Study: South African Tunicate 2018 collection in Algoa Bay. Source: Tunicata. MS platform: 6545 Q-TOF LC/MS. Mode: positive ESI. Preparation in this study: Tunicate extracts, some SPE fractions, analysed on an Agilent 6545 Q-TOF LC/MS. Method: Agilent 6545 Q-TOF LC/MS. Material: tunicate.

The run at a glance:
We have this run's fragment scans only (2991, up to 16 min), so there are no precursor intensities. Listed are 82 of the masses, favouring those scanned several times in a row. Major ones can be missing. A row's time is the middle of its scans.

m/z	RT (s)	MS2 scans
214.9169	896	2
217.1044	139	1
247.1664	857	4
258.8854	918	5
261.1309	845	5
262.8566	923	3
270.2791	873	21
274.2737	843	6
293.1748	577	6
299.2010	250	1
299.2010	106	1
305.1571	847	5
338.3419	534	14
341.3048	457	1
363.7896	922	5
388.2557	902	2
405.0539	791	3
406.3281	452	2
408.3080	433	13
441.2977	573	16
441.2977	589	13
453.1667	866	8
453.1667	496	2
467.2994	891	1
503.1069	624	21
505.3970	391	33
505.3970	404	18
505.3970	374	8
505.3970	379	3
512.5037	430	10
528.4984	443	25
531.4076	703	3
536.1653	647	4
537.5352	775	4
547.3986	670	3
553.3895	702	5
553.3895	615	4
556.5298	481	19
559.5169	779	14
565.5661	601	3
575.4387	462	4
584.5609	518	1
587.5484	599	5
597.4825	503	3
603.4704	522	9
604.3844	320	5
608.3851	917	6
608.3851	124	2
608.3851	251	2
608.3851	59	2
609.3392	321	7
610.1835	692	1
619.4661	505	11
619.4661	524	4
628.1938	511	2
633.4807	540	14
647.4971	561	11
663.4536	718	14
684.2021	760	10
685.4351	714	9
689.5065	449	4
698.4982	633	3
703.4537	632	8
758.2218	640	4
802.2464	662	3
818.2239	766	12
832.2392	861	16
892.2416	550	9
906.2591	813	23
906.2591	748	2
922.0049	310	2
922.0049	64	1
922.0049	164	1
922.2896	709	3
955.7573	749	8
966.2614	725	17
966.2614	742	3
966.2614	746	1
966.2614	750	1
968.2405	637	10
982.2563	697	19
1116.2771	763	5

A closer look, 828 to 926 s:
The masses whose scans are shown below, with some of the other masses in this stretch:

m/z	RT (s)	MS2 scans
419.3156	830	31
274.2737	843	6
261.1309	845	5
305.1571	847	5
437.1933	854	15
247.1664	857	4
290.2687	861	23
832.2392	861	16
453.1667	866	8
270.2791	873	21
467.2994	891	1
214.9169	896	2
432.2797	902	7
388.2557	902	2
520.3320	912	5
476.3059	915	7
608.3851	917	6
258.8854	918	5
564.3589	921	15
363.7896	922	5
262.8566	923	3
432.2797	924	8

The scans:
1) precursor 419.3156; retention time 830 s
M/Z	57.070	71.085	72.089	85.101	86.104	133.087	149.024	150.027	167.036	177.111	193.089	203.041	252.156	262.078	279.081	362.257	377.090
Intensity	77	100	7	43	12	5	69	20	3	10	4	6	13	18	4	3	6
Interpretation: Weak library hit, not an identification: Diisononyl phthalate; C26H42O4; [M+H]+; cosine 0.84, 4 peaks. Tentative formulas, best first: C26H43O4+, score 0.84. The first would be C26H42O4 as [M+H]+. Under C26H43O4+: fragment formulas: 149.024 C8H5O3+, 85.101 C6H13+, 71.085 C5H11+, 57.070 C4H9+.

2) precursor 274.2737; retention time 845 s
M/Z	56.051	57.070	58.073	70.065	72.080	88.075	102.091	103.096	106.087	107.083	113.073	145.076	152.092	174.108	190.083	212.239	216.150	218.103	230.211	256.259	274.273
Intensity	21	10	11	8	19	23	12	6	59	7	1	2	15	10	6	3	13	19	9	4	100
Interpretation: Ion C16H36NO2+, likely [M+H]+ of C16H35NO2; structure open. Confidence 0.86.
Chance of each structure: Lauryldiethanolamine, CCCCCCCCCCCCN(CCO)CCO as [M+H]+, p=0.44; Palmitic acid, CCCCCCCCCCCCCCCC(=O)O as [M+NH4]+, p=0.08; other, p=0.48
Peak assignments: 274.273: precursor; 230.211: C13H28NO2+ (loss of C3H8); 106.087: C4H12NO2+ (loss of C12H24); 102.091: C5H12NO+ (loss of C11H24O); 88.075: C4H10NO+ (loss of C12H26O); 72.080: C4H10N+; 70.065: C4H8N+; 57.070: C4H9+

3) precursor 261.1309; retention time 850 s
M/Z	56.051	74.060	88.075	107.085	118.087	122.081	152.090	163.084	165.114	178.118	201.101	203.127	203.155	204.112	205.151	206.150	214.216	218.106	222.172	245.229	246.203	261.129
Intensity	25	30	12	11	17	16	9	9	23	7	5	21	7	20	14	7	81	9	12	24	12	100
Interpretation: By mass alone: 122.081 C4H12NO3+, 107.085 C8H11+, 88.075 C4H10NO+, 74.060 C3H8NO+.

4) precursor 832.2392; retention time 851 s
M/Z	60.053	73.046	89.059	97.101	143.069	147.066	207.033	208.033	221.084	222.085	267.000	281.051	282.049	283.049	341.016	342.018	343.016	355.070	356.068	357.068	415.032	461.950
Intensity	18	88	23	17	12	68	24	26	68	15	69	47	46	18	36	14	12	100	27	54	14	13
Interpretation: By mass alone: 97.101 C7H13+, 89.059 C4H9O2+.

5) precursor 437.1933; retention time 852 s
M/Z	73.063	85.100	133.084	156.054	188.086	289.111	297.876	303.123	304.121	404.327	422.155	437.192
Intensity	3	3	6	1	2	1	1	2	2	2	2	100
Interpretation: Best ion formula, uncertain: C24H30NaO6+. This scan alone may not settle the call.

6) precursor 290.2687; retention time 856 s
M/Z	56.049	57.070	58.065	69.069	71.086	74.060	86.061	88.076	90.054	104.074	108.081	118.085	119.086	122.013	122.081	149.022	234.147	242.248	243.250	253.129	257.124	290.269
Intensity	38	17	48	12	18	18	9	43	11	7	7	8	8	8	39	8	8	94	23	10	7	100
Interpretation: Composition C16H36NO3+; not identified further. Confidence 0.96.
Peak assignments: 290.269: precursor; 242.248: C15H32NO+ (loss of CH4O2); 122.081: C4H12NO3+ (loss of C12H24); 119.086: C9H11+; 118.085: C5H12NO2+ (loss of C11H24O); 108.081: C7H10N+; 90.054: C3H8NO2+; 88.076: C4H10NO+; 86.061: C4H8NO+; 74.060: C3H8NO+; 71.086: C5H11+; 69.069: C5H9+; 58.065: C3H8N+; 57.070: C4H9+; 56.049: C3H6N+

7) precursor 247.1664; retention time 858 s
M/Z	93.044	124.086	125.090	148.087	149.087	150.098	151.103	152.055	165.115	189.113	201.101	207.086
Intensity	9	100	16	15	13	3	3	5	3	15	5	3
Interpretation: Best ion formula, uncertain: C12H19N6+. Confidence 0.74.
Peak assignments: 189.113: C10H13N4+ (loss of C2H6N2); 148.087: C8H10N3+ (loss of C4H9N3); 124.086: C6H10N3+ (loss of C6H9N3); 93.044: C5H5N2+ (loss of C7H14N4)

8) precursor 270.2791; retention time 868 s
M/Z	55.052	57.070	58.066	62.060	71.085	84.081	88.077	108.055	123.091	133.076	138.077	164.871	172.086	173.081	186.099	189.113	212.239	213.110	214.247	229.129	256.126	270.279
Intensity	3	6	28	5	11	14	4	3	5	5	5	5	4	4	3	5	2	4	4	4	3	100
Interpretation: Ion C17H36NO+, likely [M+H]+ of C17H35NO; structure open.

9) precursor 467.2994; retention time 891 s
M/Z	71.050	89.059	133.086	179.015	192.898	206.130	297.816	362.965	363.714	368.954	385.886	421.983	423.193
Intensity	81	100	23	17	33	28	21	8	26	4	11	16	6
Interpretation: By mass alone: 133.086 C6H13O3+, 89.059 C4H9O2+, 71.050 C4H7O+.

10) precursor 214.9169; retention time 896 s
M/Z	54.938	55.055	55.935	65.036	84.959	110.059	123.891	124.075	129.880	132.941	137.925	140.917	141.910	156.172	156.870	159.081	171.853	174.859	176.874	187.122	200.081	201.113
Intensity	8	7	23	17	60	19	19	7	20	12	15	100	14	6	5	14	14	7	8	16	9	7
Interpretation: Reads as inorganic or metal-containing ion. Confidence 0.65.

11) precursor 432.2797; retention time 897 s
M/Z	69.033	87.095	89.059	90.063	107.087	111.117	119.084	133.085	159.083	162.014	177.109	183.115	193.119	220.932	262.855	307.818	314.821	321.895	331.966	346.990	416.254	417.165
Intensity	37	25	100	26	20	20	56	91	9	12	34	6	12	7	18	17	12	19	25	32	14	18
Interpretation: Best ion formula, uncertain: C18H42NO10+. Much of the strong signal is not assigned to this ion.

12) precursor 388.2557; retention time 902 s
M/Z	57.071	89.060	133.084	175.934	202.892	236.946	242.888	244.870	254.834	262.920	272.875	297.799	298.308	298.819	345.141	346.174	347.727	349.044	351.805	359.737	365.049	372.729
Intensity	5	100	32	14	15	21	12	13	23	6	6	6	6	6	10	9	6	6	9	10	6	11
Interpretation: Best ion formula, uncertain: C16H38NO9+. This scan alone may not settle the call.

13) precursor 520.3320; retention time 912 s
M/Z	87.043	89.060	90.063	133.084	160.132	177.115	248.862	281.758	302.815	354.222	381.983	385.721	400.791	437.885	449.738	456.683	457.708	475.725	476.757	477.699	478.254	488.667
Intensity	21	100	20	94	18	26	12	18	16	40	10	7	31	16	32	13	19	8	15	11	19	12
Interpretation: Composition C22H50NO12+; not identified further. Much of the strong signal is not assigned to this ion.

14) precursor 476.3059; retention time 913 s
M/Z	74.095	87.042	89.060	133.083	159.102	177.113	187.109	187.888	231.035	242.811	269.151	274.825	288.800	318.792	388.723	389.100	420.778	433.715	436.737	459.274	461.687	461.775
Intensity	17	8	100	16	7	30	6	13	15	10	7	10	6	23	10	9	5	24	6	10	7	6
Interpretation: Likely decaethylene glycol, OCCOCCOCCOCCOCCOCCOCCOCCOCCOCCO (C20H42O11, [M+NH4]+).

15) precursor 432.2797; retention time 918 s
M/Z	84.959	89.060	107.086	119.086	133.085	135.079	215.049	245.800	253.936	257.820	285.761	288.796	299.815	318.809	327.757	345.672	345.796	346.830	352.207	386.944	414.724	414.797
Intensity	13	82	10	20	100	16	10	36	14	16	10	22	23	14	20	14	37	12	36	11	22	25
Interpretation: Best ion formula, uncertain: C18H42NO10+. This scan alone may not settle the call. Much of the strong signal is not assigned to this ion.

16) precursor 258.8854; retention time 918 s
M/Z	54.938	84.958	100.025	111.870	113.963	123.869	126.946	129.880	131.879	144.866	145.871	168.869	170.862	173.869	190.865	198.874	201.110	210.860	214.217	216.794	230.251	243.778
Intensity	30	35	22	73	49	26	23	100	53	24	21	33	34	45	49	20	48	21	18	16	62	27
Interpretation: Reads as inorganic or metal-containing ion. Confidence 0.65.

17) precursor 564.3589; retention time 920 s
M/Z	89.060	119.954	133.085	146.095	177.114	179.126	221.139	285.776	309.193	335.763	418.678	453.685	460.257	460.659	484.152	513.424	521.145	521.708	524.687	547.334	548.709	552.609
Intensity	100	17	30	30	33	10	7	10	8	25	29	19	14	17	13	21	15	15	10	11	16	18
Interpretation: Best ion formula, uncertain: C24H54NO13+. Much of the strong signal is not assigned to this ion.

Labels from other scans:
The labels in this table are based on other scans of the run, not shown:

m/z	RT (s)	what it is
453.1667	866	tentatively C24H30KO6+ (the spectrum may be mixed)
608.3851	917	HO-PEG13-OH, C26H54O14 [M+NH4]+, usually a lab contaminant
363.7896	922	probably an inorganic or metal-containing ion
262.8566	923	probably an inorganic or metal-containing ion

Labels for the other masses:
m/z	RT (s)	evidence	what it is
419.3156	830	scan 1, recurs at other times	unknown (perhaps background, or a peak's tail)
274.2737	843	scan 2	probably C16H35NO2 [M+H]+
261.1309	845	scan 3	unknown
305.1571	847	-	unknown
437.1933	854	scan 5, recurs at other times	tentatively C24H30NaO6+ (perhaps background, or a peak's tail)
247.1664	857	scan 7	tentatively C12H19N6+
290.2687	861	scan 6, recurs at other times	C16H36NO3+ (perhaps background, or a peak's tail)
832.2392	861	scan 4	unknown
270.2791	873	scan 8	probably C17H35NO [M+H]+
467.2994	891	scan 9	unknown
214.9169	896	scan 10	probably an inorganic or metal-containing ion
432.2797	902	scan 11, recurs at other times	tentatively C18H42NO10+ (the spectrum may be mixed) (perhaps background, or a peak's tail)
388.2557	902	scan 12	tentatively C16H38NO9+
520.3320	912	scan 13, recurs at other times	probably C22H50NO12+ (the spectrum may be mixed) (perhaps background, or a peak's tail)
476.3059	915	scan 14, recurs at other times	likely decaethylene glycol, C20H42O11 [M+NH4]+, usually a lab contaminant (perhaps background, or a peak's tail)
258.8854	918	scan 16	probably an inorganic or metal-containing ion
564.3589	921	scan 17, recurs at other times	tentatively C24H54NO13+ (the spectrum may be mixed) (perhaps background, or a peak's tail)
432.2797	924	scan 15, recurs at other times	tentatively C18H42NO10+ (the spectrum may be mixed) (perhaps background, or a peak's tail)